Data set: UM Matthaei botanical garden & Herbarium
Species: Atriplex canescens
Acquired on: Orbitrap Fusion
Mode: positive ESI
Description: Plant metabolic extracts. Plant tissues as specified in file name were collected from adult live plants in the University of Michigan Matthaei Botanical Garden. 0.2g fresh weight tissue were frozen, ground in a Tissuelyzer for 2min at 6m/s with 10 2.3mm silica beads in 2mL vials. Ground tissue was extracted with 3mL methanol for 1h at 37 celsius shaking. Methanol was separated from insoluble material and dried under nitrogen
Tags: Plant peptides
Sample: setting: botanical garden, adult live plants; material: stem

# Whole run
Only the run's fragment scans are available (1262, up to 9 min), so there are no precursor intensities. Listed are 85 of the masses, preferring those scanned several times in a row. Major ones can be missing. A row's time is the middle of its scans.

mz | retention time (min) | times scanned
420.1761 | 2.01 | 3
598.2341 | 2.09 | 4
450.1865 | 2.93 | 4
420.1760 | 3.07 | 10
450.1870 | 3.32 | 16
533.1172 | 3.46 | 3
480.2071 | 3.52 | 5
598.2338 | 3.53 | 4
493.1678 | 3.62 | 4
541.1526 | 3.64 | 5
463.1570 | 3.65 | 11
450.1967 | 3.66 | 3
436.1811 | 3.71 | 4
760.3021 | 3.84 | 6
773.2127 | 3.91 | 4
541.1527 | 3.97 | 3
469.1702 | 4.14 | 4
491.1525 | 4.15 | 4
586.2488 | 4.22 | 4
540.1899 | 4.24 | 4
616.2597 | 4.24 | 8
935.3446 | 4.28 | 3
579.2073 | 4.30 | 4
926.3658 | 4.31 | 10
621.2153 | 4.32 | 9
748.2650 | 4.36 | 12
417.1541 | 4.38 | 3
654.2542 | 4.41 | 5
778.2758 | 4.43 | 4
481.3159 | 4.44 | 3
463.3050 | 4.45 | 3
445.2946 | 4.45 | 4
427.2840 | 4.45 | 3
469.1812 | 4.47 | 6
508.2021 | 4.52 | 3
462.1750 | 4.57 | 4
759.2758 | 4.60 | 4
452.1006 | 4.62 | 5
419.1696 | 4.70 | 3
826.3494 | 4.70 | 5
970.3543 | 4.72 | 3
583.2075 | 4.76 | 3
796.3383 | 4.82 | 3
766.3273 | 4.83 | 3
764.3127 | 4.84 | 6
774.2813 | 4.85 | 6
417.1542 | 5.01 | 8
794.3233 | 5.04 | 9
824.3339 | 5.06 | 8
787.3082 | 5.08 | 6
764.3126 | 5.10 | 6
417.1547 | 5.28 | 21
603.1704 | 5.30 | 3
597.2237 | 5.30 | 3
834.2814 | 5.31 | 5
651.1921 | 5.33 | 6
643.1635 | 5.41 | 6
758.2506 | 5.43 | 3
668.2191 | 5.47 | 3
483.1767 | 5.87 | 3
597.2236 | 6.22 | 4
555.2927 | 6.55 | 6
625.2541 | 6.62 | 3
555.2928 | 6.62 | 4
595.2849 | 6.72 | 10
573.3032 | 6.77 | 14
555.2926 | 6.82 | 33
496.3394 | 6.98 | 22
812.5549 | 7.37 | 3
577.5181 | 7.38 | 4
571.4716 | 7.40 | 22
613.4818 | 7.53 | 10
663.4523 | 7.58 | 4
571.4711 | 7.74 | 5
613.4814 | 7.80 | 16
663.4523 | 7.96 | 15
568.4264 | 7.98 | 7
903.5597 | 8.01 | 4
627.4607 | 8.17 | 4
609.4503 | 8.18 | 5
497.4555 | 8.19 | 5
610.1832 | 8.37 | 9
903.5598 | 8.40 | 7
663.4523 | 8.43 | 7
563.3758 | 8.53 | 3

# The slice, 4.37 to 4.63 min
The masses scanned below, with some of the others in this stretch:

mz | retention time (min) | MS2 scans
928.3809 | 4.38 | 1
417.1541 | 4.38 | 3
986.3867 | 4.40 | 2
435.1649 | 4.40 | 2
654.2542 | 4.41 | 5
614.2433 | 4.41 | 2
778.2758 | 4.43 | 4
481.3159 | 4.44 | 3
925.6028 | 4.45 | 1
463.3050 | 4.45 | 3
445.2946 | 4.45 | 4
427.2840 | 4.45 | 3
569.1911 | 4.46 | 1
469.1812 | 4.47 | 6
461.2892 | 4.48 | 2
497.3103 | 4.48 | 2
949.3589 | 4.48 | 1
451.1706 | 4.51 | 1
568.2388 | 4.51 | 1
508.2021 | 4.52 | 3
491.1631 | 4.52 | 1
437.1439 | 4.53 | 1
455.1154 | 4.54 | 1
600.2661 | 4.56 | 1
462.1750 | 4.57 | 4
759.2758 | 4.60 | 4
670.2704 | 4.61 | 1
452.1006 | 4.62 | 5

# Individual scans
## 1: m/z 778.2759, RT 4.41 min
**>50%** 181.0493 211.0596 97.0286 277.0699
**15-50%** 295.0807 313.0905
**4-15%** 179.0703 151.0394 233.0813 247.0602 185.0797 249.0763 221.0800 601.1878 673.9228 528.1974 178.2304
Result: Ion C33H48NO20+, likely [M+NH4]+ of C33H44O20; structure open. Confidence 0.98. Class: Tannins.
Peaks:
- 313.0905: C14H17O8+
- 295.0807: C14H15O7+
- 277.0699: C14H13O6+
- 249.0763: C13H13O5+
- 247.0602: C13H11O5+
- 233.0813: C13H13O4+
- 221.0800: C12H13O4+
- 211.0596: C10H11O5+
- 185.0797: C9H13O4+
- 181.0493: C9H9O4+
- 179.0703: C10H11O3+
- 151.0394: C8H7O3+
- 97.0286: C5H5O2+

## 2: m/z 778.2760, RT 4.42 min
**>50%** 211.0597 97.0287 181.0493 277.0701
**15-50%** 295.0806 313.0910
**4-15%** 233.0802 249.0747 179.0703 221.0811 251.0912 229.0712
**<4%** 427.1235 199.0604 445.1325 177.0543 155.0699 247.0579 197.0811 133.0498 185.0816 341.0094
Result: Ion C33H48NO20+, likely [M+NH4]+ of C33H44O20; structure open. Confidence 0.98. Class: Tannins.
Peaks:
- 313.0910: C14H17O8+
- 295.0806: C14H15O7+
- 277.0701: C14H13O6+
- 251.0912: C13H15O5+
- 249.0747: C13H13O5+
- 233.0802: C13H13O4+
- 229.0712: C10H13O6+
- 221.0811: C12H13O4+
- 211.0597: C10H11O5+
- 181.0493: C9H9O4+
- 179.0703: C10H11O3+
- 97.0287: C5H5O2+

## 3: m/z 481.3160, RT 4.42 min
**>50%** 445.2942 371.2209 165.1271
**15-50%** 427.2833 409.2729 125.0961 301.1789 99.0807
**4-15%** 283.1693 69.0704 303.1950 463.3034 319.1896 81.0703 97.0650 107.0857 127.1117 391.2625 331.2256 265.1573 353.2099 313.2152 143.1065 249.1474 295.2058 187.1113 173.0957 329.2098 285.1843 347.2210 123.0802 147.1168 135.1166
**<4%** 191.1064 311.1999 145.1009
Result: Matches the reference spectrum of Ecdysterone. Formula C27H44O7, ion [M+H]+, structure C(CC(O)C(C)(O)C1CCC2(O)C3=CC(=O)C4CC(O)C(O)CC4(C)C3CCC12C)C(C)(C)O. Ambiguous: CC(C)(O)CCC(O)C(C)(O)C1CCC2(O)C3=C(CCC12C)C1(C)CC(O)C(O)CC1C(=O)C3 fits too. (Lipids and lipid-like molecules > Steroids and steroid derivatives).
Peaks:
- 463.3034: C27H43O6+ (loss of H2O)
- 445.2942: C27H41O5+ (loss of 2 H2O)
- 427.2833: C27H39O4+ (loss of 3 H2O)
- 409.2729: C27H37O3+
- 391.2625: C27H35O2+
- 347.2210: C21H31O4+ (loss of C6H14O3)
- 331.2256: C21H31O3+ (loss of C6H14O4)
- 319.1896: C19H27O4+ (loss of C8H18O3)
- 303.1950: C19H27O3+ (loss of C8H18O4)
- 249.1474: C15H21O3+
- 187.1113: C13H15O+
- 173.0957: C12H13O+
- 165.1271: C11H17O+
- 147.1168: C11H15+
- 143.1065: C8H15O2+
- 127.1117: C8H15O+
- 125.0961: C8H13O+
- 123.0802: C8H11O+
- 107.0857: C8H11+
- 99.0807: C6H11O+
- 97.0650: C6H9O+
- 81.0703: C6H9+
- 69.0704: C5H9+

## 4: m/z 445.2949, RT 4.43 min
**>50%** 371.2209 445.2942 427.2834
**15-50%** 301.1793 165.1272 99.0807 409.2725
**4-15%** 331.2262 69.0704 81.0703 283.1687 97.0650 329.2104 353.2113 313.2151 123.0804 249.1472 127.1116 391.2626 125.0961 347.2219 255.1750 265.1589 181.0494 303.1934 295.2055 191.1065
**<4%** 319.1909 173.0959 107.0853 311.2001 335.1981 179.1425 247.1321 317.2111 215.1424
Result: Comes out with scan 3, and together they fit one molecule, C27H44O7, as [M+H]+ there and [M+H-2H2O]+ here. The ion is then C27H41O5+.
Peaks:
- 445.2942: precursor
- 427.2834: C27H39O4+ (loss of H2O)
- 409.2725: C27H37O3+ (loss of 2 H2O)
- 391.2626: C27H35O2+ (loss of 3 H2O)
- 371.2209: C23H31O4+ (loss of C4H10O)
- 347.2219: C21H31O4+ (loss of C6H10O)
- 331.2262: C21H31O3+ (loss of C6H10O2)
- 329.2104: C21H29O3+ (loss of C6H12O2)
- 313.2151: C21H29O2+ (loss of C6H12O3)
- 301.1793: C19H25O3+ (loss of C8H16O2)
- 295.2055: C21H27O+ (loss of C6H14O4)
- 283.1687: C19H23O2+ (loss of C8H18O3)
- 255.1750: C18H23O+ (loss of C9H18O4)
- 191.1065: C12H15O2+
- 181.0494: C9H9O4+
- 165.1272: C11H17O+
- 127.1116: C8H15O+
- 125.0961: C8H13O+
- 123.0804: C8H11O+
- 99.0807: C6H11O+
- 97.0650: C6H9O+
- 81.0703: C6H9+
- 69.0704: C5H9+

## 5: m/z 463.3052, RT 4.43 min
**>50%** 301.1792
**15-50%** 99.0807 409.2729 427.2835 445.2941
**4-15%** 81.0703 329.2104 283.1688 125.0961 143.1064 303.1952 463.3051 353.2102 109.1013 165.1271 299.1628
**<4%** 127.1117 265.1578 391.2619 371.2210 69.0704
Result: Comes out with scan 3, and together they fit one molecule, C27H44O7, as [M+H]+ there and [M+H-H2O]+ here. The ion is then C27H43O6+.
Peaks:
- 463.3051: precursor
- 445.2941: C27H41O5+ (loss of H2O)
- 427.2835: C27H39O4+ (loss of 2 H2O)
- 409.2729: C27H37O3+ (loss of 3 H2O)
- 329.2104: C21H29O3+ (loss of C6H14O3)
- 303.1952: C19H27O3+ (loss of C8H16O3)
- 301.1792: C19H25O3+ (loss of C8H18O3)
- 165.1271: C11H17O+
- 143.1064: C8H15O2+
- 125.0961: C8H13O+
- 109.1013: C8H13+
- 99.0807: C6H11O+
- 81.0703: C6H9+

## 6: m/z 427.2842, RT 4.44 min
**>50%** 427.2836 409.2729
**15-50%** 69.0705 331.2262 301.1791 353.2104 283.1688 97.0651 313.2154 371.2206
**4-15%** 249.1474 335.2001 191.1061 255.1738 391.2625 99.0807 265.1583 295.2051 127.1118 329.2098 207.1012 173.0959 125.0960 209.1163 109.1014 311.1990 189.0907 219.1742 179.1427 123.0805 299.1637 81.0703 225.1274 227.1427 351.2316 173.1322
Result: Ion formula C27H39O4+; adduct and structure open. Confidence 0.99. Class: Steroids and steroid derivatives. May be an in-source fragment.
Peaks:
- 427.2836: precursor
- 409.2729: C27H37O3+ (loss of H2O)
- 391.2625: C27H35O2+ (loss of 2 H2O)
- 371.2206: C23H31O4+ (loss of C4H8)
- 353.2104: C23H29O3+ (loss of C4H10O)
- 351.2316: C24H31O2+ (loss of C3H8O2)
- 331.2262: C21H31O3+ (loss of C6H8O)
- 329.2098: C21H29O3+ (loss of C6H10O)
- 313.2154: C21H29O2+ (loss of C6H10O2)
- 301.1791: C19H25O3+ (loss of C8H14O)
- 299.1637: C19H23O3+ (loss of C8H16O)
- 295.2051: C21H27O+ (loss of C6H12O3)
- 283.1688: C19H23O2+ (loss of C8H16O2)
- 265.1583: C19H21O+ (loss of C8H18O3)
- 255.1738: C18H23O+ (loss of C9H16O3)
- 249.1474: C15H21O3+ (loss of C12H18O)
- 227.1427: C16H19O+
- 225.1274: C16H17O+
- 219.1742: C15H23O+
- 209.1163: C12H17O3+
- 207.1012: C12H15O3+
- 191.1061: C12H15O2+
- 189.0907: C12H13O2+
- 179.1427: C12H19O+
- 173.1322: C13H17+
- 173.0959: C12H13O+
- 127.1118: C8H15O+
- 125.0960: C8H13O+
- 123.0805: C8H11O+
- 109.1014: C8H13+
- 99.0807: C6H11O+
- 97.0651: C6H9O+
- 81.0703: C6H9+
- 69.0705: C5H9+

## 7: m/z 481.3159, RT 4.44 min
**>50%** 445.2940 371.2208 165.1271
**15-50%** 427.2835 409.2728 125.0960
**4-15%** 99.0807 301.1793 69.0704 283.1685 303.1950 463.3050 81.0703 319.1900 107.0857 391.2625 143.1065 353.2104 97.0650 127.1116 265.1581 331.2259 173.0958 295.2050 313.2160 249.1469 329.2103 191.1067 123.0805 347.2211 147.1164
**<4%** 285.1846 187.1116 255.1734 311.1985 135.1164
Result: Putatively Ecdysterone (C27H44O7, [M+H]+): C12(C)CCC3C(=CC(=O)C4CC(O)C(O)CC43C)C1(O)CCC2C(C)(O)C(O)CCC(C)(C)O Ambiguous: CC(C)(O)CCC(O)C(C)(O)C1CCC2(O)C3=C(CCC12C)C1(C)CC(O)C(O)CC1C(=O)C3 fits too. (Steroids and steroid derivatives).
Peaks:
- 463.3050: C27H43O6+ (loss of H2O)
- 445.2940: C27H41O5+ (loss of 2 H2O)
- 427.2835: C27H39O4+ (loss of 3 H2O)
- 409.2728: C27H37O3+
- 391.2625: C27H35O2+
- 347.2211: C21H31O4+ (loss of C6H14O3)
- 331.2259: C21H31O3+ (loss of C6H14O4)
- 319.1900: C19H27O4+ (loss of C8H18O3)
- 303.1950: C19H27O3+ (loss of C8H18O4)
- 187.1116: C13H15O+
- 173.0958: C12H13O+
- 165.1271: C11H17O+
- 147.1164: C11H15+
- 143.1065: C8H15O2+
- 127.1116: C8H15O+
- 125.0960: C8H13O+
- 123.0805: C8H11O+
- 107.0857: C8H11+
- 99.0807: C6H11O+
- 97.0650: C6H9O+
- 81.0703: C6H9+
- 69.0704: C5H9+

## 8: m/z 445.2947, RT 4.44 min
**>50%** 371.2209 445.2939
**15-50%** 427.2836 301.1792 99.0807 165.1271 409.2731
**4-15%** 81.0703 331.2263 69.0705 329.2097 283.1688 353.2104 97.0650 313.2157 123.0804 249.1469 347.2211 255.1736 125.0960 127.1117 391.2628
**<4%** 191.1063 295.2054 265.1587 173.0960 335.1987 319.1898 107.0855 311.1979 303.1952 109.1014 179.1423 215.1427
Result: Comes out with scan 3, and the two masses fit one molecule, C27H44O7, as [M+H]+ there and [M+H-2H2O]+ here. The ion is then C27H41O5+.
Peaks:
- 445.2939: precursor
- 427.2836: C27H39O4+ (loss of H2O)
- 409.2731: C27H37O3+ (loss of 2 H2O)
- 391.2628: C27H35O2+ (loss of 3 H2O)
- 371.2209: C23H31O4+ (loss of C4H10O)
- 347.2211: C21H31O4+ (loss of C6H10O)
- 331.2263: C21H31O3+ (loss of C6H10O2)
- 329.2097: C21H29O3+ (loss of C6H12O2)
- 313.2157: C21H29O2+ (loss of C6H12O3)
- 301.1792: C19H25O3+ (loss of C8H16O2)
- 283.1688: C19H23O2+ (loss of C8H18O3)
- 255.1736: C18H23O+ (loss of C9H18O4)
- 165.1271: C11H17O+
- 127.1117: C8H15O+
- 125.0960: C8H13O+
- 123.0804: C8H11O+
- 99.0807: C6H11O+
- 97.0650: C6H9O+
- 81.0703: C6H9+
- 69.0705: C5H9+

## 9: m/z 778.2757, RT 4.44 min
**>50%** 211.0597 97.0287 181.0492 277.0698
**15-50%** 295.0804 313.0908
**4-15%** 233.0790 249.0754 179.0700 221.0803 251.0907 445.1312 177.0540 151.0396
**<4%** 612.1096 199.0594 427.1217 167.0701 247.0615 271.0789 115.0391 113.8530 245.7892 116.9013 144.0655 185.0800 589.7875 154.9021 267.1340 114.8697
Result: Ion C33H48NO20+, likely [M+NH4]+ of C33H44O20; structure open. Confidence 0.98. Class: Tannins.
Peaks:
- 313.0908: C14H17O8+
- 295.0804: C14H15O7+
- 277.0698: C14H13O6+
- 251.0907: C13H15O5+
- 249.0754: C13H13O5+
- 221.0803: C12H13O4+
- 211.0597: C10H11O5+
- 181.0492: C9H9O4+
- 179.0700: C10H11O3+
- 177.0540: C10H9O3+
- 151.0396: C8H7O3+
- 97.0287: C5H5O2+

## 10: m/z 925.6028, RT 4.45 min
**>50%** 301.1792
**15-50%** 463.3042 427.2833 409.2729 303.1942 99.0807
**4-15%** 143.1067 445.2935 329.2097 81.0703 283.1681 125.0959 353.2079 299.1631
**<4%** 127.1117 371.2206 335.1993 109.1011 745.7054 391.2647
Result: Ion formula C54H85O12+; adduct and structure open. Confidence 0.98. Class: Steroids and steroid derivatives.
Structure candidates for C27H42O6 [2M+H]+, most likely first:
- CC(C)(O)CCC(O)C(C)(O)C1CCC2C3=CC(=O)C4CC(O)C(O)CC4(C)C3=CCC21C: 0.19
- shidasterone, CC1(C)CCC(C(C)(O)C2CCC3(O)C4=CC(=O)C5CC(O)C(O)CC5(C)C4CCC23C)O1: 0.09
- CC(C)(O)CCC(O)C(C)(O)C1CCC2(O)C3=CC(=O)C4CC=C(O)CC4(C)C3CCC12C: 0.07
- not listed: 0.65
Peaks:
- 463.3042: C27H43O6+
- 445.2935: C27H41O5+
- 427.2833: C27H39O4+
- 409.2729: C27H37O3+
- 329.2097: C21H29O3+
- 303.1942: C19H27O3+
- 301.1792: C19H25O3+
- 299.1631: C19H23O3+
- 283.1681: C19H23O2+
- 143.1067: C8H15O2+
- 125.0959: C8H13O+
- 99.0807: C6H11O+
- 81.0703: C6H9+

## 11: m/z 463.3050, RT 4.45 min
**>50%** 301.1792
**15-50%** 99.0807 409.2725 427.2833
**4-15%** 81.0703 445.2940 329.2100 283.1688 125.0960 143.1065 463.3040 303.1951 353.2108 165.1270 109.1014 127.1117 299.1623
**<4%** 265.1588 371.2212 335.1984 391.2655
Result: Appears at about the same time as scan 3, and together they fit one molecule, C27H44O7, as [M+H]+ there and [M+H-H2O]+ here. So this ion is probably C27H43O6+.
Peaks:
- 463.3040: precursor
- 445.2940: C27H41O5+ (loss of H2O)
- 427.2833: C27H39O4+ (loss of 2 H2O)
- 409.2725: C27H37O3+ (loss of 3 H2O)
- 329.2100: C21H29O3+ (loss of C6H14O3)
- 303.1951: C19H27O3+ (loss of C8H16O3)
- 301.1792: C19H25O3+ (loss of C8H18O3)
- 165.1270: C11H17O+
- 143.1065: C8H15O2+
- 127.1117: C8H15O+
- 125.0960: C8H13O+
- 109.1014: C8H13+
- 99.0807: C6H11O+
- 81.0703: C6H9+

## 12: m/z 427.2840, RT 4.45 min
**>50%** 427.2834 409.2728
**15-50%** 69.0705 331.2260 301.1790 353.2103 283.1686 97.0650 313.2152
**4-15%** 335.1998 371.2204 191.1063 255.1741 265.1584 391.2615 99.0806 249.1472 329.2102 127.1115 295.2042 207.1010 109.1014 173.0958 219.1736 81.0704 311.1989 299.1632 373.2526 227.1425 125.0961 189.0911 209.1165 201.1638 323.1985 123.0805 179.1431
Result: Ion formula C27H39O4+; adduct and structure open. Confidence 0.99. Class: Steroids and steroid derivatives. May be an in-source fragment.
Peaks:
- 427.2834: precursor
- 409.2728: C27H37O3+ (loss of H2O)
- 391.2615: C27H35O2+ (loss of 2 H2O)
- 373.2526: C27H33O+ (loss of 3 H2O)
- 371.2204: C23H31O4+ (loss of C4H8)
- 353.2103: C23H29O3+ (loss of C4H10O)
- 331.2260: C21H31O3+ (loss of C6H8O)
- 329.2102: C21H29O3+ (loss of C6H10O)
- 313.2152: C21H29O2+ (loss of C6H10O2)
- 301.1790: C19H25O3+ (loss of C8H14O)
- 299.1632: C19H23O3+ (loss of C8H16O)
- 283.1686: C19H23O2+ (loss of C8H16O2)
- 265.1584: C19H21O+ (loss of C8H18O3)
- 255.1741: C18H23O+ (loss of C9H16O3)
- 227.1425: C16H19O+
- 219.1736: C15H23O+
- 209.1165: C12H17O3+
- 207.1010: C12H15O3+
- 201.1638: C15H21+
- 191.1063: C12H15O2+
- 189.0911: C12H13O2+
- 179.1431: C12H19O+
- 173.0958: C12H13O+
- 127.1115: C8H15O+
- 125.0961: C8H13O+
- 123.0805: C8H11O+
- 109.1014: C8H13+
- 99.0806: C6H11O+
- 97.0650: C6H9O+
- 81.0704: C6H9+
- 69.0705: C5H9+

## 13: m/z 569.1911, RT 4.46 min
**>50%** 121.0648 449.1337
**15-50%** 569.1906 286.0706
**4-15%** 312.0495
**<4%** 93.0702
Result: Candidate ion formulas, none certain: C32H29N2O8+, score 0.32. By mass alone: 121.0648 C8H9O+.

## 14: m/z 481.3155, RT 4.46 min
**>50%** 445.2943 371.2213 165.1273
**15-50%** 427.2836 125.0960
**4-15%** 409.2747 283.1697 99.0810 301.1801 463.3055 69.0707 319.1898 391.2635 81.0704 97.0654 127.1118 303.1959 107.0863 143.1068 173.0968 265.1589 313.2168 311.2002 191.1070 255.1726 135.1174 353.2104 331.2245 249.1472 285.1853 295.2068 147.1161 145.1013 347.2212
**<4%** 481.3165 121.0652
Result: Level 2: Ecdysterone | C27H44O7 | [M+H]+ | OC(C)(C)CCC(O)C(C)(O)C1CCC2(O)C3=CC(=O)C4CC(O)C(O)CC4(C)C3CCC12C Ambiguous: CC(C)(O)CCC(O)C(C)(O)C1CCC2(O)C3=C(CCC12C)C1(C)CC(O)C(O)CC1C(=O)C3 fits too. Compound class: Lipids and lipid-like molecules > Steroids and steroid derivatives.
Peaks:
- 481.3165: precursor
- 463.3055: C27H43O6+ (loss of H2O)
- 445.2943: C27H41O5+ (loss of 2 H2O)
- 427.2836: C27H39O4+ (loss of 3 H2O)
- 409.2747: C27H37O3+
- 391.2635: C27H35O2+
- 347.2212: C21H31O4+ (loss of C6H14O3)
- 319.1898: C19H27O4+ (loss of C8H18O3)
- 303.1959: C19H27O3+ (loss of C8H18O4)
- 173.0968: C12H13O+
- 165.1273: C11H17O+
- 147.1161: C11H15+
- 143.1068: C8H15O2+
- 127.1118: C8H15O+
- 125.0960: C8H13O+
- 107.0863: C8H11+
- 99.0810: C6H11O+
- 97.0654: C6H9O+
- 81.0704: C6H9+
- 69.0707: C5H9+

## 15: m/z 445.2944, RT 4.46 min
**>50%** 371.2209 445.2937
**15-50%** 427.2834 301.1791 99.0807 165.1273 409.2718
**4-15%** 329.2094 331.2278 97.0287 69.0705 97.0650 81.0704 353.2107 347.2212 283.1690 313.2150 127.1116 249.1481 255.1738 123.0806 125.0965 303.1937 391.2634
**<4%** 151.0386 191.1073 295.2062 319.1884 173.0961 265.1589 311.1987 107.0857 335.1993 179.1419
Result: Appears at about the same time as scan 3, and the two masses fit one molecule, C27H44O7, as [M+H]+ there and [M+H-2H2O]+ here. The ion is then C27H41O5+.
Peaks:
- 445.2937: precursor
- 427.2834: C27H39O4+ (loss of H2O)
- 409.2718: C27H37O3+ (loss of 2 H2O)
- 391.2634: C27H35O2+ (loss of 3 H2O)
- 371.2209: C23H31O4+ (loss of C4H10O)
- 347.2212: C21H31O4+ (loss of C6H10O)
- 313.2150: C21H29O2+ (loss of C6H12O3)
- 301.1791: C19H25O3+ (loss of C8H16O2)
- 283.1690: C19H23O2+ (loss of C8H18O3)
- 255.1738: C18H23O+ (loss of C9H18O4)
- 249.1481: C15H21O3+ (loss of C12H20O2)
- 165.1273: C11H17O+
- 127.1116: C8H15O+
- 125.0965: C8H13O+
- 123.0806: C8H11O+
- 99.0807: C6H11O+
- 97.0650: C6H9O+
- 97.0287: C5H5O2+
- 81.0704: C6H9+
- 69.0705: C5H9+

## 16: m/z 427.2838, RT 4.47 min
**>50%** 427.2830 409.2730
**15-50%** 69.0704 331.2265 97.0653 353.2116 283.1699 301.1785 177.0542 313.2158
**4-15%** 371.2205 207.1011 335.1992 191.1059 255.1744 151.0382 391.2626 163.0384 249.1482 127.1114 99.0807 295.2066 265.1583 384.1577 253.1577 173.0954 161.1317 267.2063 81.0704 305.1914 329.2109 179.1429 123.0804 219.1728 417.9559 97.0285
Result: Ion formula C27H39O4+; adduct and structure open. Confidence 0.99. Class: Steroids and steroid derivatives. May be an in-source fragment.
Peaks:
- 427.2830: precursor
- 409.2730: C27H37O3+ (loss of H2O)
- 391.2626: C27H35O2+ (loss of 2 H2O)
- 371.2205: C23H31O4+ (loss of C4H8)
- 353.2116: C23H29O3+ (loss of C4H10O)
- 331.2265: C21H31O3+ (loss of C6H8O)
- 329.2109: C21H29O3+ (loss of C6H10O)
- 313.2158: C21H29O2+ (loss of C6H10O2)
- 301.1785: C19H25O3+ (loss of C8H14O)
- 283.1699: C19H23O2+ (loss of C8H16O2)
- 265.1583: C19H21O+ (loss of C8H18O3)
- 255.1744: C18H23O+ (loss of C9H16O3)
- 253.1577: C18H21O+ (loss of C9H18O3)
- 249.1482: C15H21O3+ (loss of C12H18O)
- 207.1011: C12H15O3+
- 191.1059: C12H15O2+
- 179.1429: C12H19O+
- 177.0542: C10H9O3+
- 173.0954: C12H13O+
- 163.0384: C9H7O3+
- 161.1317: C12H17+
- 151.0382: C8H7O3+
- 127.1114: C8H15O+
- 123.0804: C8H11O+
- 99.0807: C6H11O+
- 97.0653: C6H9O+
- 97.0285: C5H5O2+
- 81.0704: C6H9+
- 69.0704: C5H9+

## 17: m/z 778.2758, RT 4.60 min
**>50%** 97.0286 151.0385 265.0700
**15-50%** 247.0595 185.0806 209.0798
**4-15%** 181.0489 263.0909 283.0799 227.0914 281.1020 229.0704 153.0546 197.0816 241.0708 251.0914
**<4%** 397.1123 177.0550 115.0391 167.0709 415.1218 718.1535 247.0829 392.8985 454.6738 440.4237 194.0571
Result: Ion C33H48NO20+, likely [M+NH4]+ of C33H44O20; structure open. Confidence 0.90. Class: Tannins.
Peaks:
- 283.0799: C13H15O7+
- 281.1020: C14H17O6+
- 265.0700: C13H13O6+
- 263.0909: C14H15O5+
- 251.0914: C13H15O5+
- 247.0595: C13H11O5+
- 241.0708: C11H13O6+
- 229.0704: C10H13O6+
- 227.0914: C11H15O5+
- 209.0798: C11H13O4+
- 197.0816: C10H13O4+
- 185.0806: C9H13O4+
- 181.0489: C9H9O4+
- 153.0546: C8H9O3+
- 151.0385: C8H7O3+
- 97.0286: C5H5O2+

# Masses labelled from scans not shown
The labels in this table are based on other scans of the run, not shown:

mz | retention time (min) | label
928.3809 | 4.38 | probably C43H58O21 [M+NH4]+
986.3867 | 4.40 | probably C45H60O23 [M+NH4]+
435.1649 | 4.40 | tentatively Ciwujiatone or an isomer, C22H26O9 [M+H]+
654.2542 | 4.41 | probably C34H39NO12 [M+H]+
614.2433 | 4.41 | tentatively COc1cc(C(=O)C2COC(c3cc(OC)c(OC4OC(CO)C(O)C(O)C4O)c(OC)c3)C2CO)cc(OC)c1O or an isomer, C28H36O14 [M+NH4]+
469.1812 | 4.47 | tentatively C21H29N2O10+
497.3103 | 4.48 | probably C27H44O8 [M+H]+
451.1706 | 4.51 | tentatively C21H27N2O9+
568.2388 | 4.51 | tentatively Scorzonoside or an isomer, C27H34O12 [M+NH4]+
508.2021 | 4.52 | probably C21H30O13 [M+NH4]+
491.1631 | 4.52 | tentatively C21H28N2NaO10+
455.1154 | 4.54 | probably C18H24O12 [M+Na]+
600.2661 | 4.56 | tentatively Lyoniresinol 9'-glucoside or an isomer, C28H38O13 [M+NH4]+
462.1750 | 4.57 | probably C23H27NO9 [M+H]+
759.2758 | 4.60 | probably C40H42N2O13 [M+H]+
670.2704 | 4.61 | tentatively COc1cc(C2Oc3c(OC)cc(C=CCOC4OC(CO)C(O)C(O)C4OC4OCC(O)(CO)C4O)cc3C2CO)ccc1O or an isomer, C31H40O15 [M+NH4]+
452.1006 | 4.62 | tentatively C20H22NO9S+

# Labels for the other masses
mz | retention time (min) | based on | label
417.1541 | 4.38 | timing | probably [M+H-H2O]+ of the molecule that gives 435.1649 (tentatively Ciwujiatone or an isomer)
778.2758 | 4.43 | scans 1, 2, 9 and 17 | probably C33H44O20 [M+NH4]+
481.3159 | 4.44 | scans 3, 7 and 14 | putatively Ecdysterone or an isomer, C27H44O7 [M+H]+
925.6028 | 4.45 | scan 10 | C54H85O12+
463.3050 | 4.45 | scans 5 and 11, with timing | probably [M+H-H2O]+ of the molecule that gives 481.3159 (putatively Ecdysterone or an isomer)
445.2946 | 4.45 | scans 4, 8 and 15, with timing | probably [M+H-2H2O]+ of the molecule that gives 481.3159 (putatively Ecdysterone or an isomer)
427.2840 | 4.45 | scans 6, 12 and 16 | C27H39O4+
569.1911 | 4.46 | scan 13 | unknown
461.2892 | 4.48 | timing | probably [M+H-2H2O]+ of the molecule that gives 497.3103 (C27H44O8)
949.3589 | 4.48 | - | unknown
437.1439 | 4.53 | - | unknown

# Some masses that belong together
- At 4.40 min, 2 masses probably come from one molecule, tentatively Ciwujiatone or an isomer (C22H26O9): 435.1649 [M+H]+ and 417.1541 [M+H-H2O]+.
- At 4.44 min, 3 masses probably come from one molecule, putatively Ecdysterone or an isomer (C27H44O7): 481.3159 [M+H]+, 463.3050 [M+H-H2O]+ and 445.2946 [M+H-2H2O]+.
- At 4.48 min, 2 masses probably come from one molecule, C27H44O8: 497.3103 [M+H]+ and 461.2892 [M+H-2H2O]+.